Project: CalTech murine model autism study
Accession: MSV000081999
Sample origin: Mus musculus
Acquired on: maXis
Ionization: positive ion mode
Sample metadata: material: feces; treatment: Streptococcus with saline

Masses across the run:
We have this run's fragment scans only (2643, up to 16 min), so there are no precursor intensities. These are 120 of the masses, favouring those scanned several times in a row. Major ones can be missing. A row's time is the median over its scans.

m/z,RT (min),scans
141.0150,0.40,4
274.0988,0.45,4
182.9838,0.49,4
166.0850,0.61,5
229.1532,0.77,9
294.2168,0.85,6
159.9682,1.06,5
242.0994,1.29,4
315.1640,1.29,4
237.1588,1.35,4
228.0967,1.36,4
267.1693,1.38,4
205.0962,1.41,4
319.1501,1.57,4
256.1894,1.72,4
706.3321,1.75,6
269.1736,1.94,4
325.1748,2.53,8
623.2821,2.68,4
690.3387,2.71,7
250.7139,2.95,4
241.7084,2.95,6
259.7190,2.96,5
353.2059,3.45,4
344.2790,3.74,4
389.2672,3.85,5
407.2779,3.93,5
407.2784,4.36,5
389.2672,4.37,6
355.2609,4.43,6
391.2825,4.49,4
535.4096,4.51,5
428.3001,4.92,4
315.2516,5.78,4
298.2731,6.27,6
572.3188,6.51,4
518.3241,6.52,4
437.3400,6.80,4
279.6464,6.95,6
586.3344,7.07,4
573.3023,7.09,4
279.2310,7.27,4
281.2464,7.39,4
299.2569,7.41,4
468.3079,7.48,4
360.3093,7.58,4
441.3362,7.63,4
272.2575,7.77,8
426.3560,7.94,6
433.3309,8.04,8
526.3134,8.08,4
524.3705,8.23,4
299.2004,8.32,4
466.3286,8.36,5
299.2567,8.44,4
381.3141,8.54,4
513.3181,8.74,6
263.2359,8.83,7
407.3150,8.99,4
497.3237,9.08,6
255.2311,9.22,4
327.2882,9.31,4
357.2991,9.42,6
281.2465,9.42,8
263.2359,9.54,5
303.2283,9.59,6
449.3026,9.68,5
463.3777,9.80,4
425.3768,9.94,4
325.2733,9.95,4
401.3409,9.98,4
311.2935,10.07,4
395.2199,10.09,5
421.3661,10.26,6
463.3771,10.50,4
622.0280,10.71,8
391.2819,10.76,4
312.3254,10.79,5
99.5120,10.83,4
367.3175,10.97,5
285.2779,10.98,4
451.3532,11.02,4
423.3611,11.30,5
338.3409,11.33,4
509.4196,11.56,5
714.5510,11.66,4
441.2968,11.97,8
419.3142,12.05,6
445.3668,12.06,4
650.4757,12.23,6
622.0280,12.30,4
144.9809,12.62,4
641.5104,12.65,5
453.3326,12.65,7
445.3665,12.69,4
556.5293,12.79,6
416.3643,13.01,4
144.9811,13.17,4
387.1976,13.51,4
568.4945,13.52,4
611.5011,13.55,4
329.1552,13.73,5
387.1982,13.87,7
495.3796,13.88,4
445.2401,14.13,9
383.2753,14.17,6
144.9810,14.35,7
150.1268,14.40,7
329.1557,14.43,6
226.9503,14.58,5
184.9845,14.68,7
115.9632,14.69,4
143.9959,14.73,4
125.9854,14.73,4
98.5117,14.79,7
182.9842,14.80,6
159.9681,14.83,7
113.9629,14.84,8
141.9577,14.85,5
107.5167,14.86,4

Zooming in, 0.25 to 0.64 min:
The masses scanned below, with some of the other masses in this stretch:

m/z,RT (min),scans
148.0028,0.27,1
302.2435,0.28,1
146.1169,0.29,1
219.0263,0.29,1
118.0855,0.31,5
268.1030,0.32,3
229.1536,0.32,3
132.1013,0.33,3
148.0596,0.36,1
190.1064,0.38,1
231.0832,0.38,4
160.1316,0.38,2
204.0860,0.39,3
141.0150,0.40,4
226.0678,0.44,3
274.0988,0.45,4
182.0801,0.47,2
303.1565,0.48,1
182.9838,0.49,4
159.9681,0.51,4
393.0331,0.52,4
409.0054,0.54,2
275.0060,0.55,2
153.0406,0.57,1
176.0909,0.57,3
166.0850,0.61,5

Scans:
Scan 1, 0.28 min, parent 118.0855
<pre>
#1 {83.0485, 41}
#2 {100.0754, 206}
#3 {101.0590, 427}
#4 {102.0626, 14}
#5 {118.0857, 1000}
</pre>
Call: Ion formula C5H12NO2+; adduct and structure open.
Assigned peaks: 83.0485 = C5H7O+ (H2O + NH3 lost); 100.0754 = C5H10NO+ (H2O lost); 101.0590 = C5H9O2+ (NH3 lost); 118.0857 = C5H12NO2+ precursor

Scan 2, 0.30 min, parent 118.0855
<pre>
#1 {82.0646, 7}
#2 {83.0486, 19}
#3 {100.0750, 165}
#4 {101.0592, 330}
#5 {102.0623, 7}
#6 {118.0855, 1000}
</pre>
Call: Ion formula C5H12NO2+; adduct and structure open.
Assigned peaks: 83.0486 = C5H7O+ (H2O + NH3 lost); 100.0750 = C5H10NO+ (H2O lost); 101.0592 = C5H9O2+ (NH3 lost); 118.0855 = C5H12NO2+ precursor

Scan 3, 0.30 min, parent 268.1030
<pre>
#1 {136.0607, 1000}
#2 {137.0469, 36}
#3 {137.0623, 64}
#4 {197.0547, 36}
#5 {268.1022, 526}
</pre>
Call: Adenosine, Nc1ncnc2c1ncn2C1OC(CO)C(O)C1O; C10H13N5O4, [M+H]+. No standard was run. Class: Purine nucleosides.
Assigned peaks: 136.0607 = C5H6N5+ protonated adenine; 268.1022 = C10H14N5O4+ precursor
Possible structures for C10H13N5O4 [M+H]+ (probability): 0.92 Adenosine, Nc1ncnc2c1ncn2C1OC(CO)C(O)C1O; 0.08 none of these

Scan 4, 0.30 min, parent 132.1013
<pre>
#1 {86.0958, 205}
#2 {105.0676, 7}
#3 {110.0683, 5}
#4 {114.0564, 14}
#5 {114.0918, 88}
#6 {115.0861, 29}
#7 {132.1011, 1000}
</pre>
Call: Likely formula C6H13NO2 ([M+H]+, ion C6H14NO2+).
Assigned peaks: 86.0958 = C5H12N+ (CH2O2 lost); 114.0918 = C6H12NO+ (H2O lost); 132.1011 = C6H14NO2+ precursor

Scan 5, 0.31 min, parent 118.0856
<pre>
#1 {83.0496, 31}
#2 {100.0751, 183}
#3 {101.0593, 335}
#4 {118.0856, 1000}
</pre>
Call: Ion formula C5H12NO2+; adduct and structure open.
Assigned peaks: 83.0496 = C5H7O+ (H2O + NH3 lost); 100.0751 = C5H10NO+ (H2O lost); 101.0593 = C5H9O2+ (NH3 lost); 118.0856 = C5H12NO2+ precursor

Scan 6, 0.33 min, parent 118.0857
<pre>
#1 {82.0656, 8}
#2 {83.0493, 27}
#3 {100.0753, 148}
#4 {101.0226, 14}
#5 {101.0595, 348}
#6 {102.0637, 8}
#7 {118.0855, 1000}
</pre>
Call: Ion formula C5H12NO2+; adduct and structure open.
Assigned peaks: 83.0493 = C5H7O+ (H2O + NH3 lost); 100.0753 = C5H10NO+ (H2O lost); 101.0595 = C5H9O2+ (NH3 lost); 118.0855 = C5H12NO2+ precursor

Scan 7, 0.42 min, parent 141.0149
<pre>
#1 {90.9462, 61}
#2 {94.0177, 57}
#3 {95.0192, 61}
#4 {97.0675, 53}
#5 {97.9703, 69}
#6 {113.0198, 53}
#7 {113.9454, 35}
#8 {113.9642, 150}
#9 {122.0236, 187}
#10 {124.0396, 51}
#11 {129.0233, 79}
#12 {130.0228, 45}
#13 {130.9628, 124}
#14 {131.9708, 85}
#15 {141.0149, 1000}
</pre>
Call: Losses from the precursor: CO to 113.0198.

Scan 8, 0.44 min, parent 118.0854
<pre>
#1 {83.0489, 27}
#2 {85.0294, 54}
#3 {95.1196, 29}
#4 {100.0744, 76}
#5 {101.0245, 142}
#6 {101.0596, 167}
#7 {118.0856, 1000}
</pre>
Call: Ion formula C5H12NO2+; adduct and structure open.
Assigned peaks: 83.0489 = C5H7O+ (H2O + NH3 lost); 100.0744 = C5H10NO+ (H2O lost); 101.0596 = C5H9O2+ (NH3 lost); 118.0856 = C5H12NO2+ precursor

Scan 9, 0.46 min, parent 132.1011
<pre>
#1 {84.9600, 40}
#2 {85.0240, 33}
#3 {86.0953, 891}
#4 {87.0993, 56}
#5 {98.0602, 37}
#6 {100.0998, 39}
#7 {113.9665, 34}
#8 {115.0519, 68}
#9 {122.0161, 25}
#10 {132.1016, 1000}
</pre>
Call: Likely formula C6H13NO2 ([M+H]+, ion C6H14NO2+).
Assigned peaks: 86.0953 = C5H12N+ (CH2O2 lost); 98.0602 = C5H8NO+; 132.1016 = C6H14NO2+ precursor
Possible structures for C6H13NO2 [M+H]+ (probability): 0.30 Leucine, CC(C)CC(N)C(=O)O; 0.07 Isoleucine, CCC(C)C(N)C(=O)O; 0.63 none of these

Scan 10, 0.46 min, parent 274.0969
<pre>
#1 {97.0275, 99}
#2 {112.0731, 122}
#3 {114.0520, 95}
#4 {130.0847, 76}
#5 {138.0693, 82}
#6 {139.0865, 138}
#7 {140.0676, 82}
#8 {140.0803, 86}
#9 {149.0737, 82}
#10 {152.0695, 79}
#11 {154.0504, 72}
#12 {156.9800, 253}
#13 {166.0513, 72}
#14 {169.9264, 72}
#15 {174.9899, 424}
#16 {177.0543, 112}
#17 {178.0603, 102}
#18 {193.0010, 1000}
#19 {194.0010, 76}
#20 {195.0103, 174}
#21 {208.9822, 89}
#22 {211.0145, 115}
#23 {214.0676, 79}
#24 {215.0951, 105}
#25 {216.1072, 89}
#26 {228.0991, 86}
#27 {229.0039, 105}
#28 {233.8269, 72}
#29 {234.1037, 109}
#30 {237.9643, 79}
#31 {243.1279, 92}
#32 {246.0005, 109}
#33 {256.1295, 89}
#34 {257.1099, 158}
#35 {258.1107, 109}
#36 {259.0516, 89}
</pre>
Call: Low-mass fragments fit 140.0803 C6H10N3O+, 139.0865 C7H11N2O+.

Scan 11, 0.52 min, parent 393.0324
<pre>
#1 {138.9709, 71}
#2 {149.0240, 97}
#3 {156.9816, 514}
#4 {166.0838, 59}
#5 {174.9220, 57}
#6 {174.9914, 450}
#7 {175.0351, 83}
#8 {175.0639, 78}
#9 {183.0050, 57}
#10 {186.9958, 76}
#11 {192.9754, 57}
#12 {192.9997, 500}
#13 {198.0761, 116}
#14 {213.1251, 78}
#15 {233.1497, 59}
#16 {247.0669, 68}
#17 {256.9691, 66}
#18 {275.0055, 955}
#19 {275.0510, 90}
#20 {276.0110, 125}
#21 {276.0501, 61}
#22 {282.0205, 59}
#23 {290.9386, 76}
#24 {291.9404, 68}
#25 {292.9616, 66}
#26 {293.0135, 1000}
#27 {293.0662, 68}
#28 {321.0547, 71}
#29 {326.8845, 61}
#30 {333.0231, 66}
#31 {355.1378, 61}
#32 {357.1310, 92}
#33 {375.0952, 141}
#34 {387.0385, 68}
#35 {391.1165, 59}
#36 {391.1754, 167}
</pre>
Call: Likely metal adduct ion.

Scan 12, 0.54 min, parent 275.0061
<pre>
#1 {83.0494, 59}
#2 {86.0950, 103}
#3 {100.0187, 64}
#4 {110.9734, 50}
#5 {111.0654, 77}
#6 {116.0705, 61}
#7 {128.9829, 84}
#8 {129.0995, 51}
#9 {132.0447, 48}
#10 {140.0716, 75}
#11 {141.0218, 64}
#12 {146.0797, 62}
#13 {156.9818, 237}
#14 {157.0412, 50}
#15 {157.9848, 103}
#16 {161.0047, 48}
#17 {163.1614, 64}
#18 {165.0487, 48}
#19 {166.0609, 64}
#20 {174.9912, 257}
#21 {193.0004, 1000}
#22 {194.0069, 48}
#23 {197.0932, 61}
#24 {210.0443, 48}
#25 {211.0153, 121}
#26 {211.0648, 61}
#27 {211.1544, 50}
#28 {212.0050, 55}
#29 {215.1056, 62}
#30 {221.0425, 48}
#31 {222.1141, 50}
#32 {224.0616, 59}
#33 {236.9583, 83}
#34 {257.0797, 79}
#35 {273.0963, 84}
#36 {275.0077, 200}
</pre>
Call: Low-mass fragments fit 83.0494 C5H7O+.

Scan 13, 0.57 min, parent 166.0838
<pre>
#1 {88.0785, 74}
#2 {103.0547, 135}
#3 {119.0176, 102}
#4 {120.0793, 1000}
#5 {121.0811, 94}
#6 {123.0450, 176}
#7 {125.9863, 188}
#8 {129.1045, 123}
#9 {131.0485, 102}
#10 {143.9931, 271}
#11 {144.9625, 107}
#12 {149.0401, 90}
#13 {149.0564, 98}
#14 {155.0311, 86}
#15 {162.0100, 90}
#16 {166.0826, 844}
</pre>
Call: Losses from the precursor: CH2O2 to 120.0793. Low-mass fragments fit 120.0793 C8H10N+.

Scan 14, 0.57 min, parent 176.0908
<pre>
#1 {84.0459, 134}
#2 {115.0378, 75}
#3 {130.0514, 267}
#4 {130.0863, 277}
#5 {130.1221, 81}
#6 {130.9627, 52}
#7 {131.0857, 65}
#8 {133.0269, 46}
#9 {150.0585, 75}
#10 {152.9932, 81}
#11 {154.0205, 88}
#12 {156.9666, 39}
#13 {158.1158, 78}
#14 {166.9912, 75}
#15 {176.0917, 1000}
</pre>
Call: Likely formula C7H13NO4 ([M+H]+, ion C7H14NO4+).

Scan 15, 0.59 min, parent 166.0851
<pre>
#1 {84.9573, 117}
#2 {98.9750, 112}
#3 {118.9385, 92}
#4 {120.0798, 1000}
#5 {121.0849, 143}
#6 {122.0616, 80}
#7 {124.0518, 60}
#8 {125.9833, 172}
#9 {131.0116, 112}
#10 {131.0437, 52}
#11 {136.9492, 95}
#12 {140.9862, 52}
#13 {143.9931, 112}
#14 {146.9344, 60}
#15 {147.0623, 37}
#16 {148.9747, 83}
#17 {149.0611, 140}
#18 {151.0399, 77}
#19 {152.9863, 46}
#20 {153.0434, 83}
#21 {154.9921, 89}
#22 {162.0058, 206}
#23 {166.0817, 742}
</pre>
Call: Losses from the precursor: CH2O2 to 120.0798. Low-mass fragments fit 120.0798 C8H10N+. Ranked ion formulas (unconfirmed): C9H12NO2+ 0.37.

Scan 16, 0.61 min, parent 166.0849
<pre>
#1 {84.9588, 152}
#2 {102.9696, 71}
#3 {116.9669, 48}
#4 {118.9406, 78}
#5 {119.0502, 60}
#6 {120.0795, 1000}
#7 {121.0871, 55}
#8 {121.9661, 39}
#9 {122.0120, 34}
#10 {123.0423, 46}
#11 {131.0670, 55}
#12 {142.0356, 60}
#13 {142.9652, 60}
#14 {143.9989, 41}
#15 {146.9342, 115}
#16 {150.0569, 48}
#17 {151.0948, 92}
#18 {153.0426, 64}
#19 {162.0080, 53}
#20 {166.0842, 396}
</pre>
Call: Likely Phenylalanine, NC(Cc1ccccc1)C(=O)O (C9H11NO2, [M+H]+). Class: Carboxylic acids and derivatives. A better scan would help confirm this.
Assigned peaks: 120.0795 = C8H10N+ phenylalanine immonium; 166.0842 = C9H12NO2+ precursor
Possible structures for C9H11NO2 [M+H]+ (probability): 0.86 Phenylalanine, NC(Cc1ccccc1)C(=O)O; 0.14 none of these

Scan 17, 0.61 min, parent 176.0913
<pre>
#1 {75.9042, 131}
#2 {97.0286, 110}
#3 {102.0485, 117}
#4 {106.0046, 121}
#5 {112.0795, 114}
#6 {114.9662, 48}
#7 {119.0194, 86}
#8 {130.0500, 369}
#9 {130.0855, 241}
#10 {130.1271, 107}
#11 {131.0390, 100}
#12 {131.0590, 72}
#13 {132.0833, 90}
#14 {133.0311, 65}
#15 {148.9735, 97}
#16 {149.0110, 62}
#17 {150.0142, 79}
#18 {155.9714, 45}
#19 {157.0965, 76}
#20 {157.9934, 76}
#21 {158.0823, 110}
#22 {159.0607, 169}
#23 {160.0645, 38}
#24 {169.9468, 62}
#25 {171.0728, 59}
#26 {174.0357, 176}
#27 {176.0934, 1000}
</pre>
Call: Losses from the precursor: CH2O2 to 130.0855, C2H6O to 130.0500. Low-mass fragments fit 131.0590 C8H7N2+, 130.0500 C5H8NO3+.

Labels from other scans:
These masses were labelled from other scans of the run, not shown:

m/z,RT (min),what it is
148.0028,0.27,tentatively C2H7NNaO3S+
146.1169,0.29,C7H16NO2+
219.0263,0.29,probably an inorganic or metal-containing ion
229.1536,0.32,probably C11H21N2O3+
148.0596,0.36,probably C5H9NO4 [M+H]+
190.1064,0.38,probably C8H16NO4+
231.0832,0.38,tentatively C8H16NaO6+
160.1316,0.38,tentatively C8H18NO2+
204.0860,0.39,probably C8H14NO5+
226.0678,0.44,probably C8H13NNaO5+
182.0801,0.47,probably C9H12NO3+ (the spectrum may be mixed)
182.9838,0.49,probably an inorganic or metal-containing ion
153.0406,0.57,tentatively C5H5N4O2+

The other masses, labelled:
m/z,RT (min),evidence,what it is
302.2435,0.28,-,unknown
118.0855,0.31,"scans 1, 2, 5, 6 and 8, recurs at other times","C5H12NO2+ (perhaps background, or a peak's tail)"
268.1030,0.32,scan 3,"Adenosine, C10H13N5O4 [M+H]+"
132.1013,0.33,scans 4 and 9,probably C6H13NO2 [M+H]+
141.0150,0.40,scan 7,unknown
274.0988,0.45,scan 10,unknown
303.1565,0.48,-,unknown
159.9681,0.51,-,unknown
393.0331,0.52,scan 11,probably a metal adduct ion
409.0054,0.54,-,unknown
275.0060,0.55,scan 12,unknown
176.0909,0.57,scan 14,probably C7H13NO4 [M+H]+
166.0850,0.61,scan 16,"likely Phenylalanine, C9H11NO2 [M+H]+"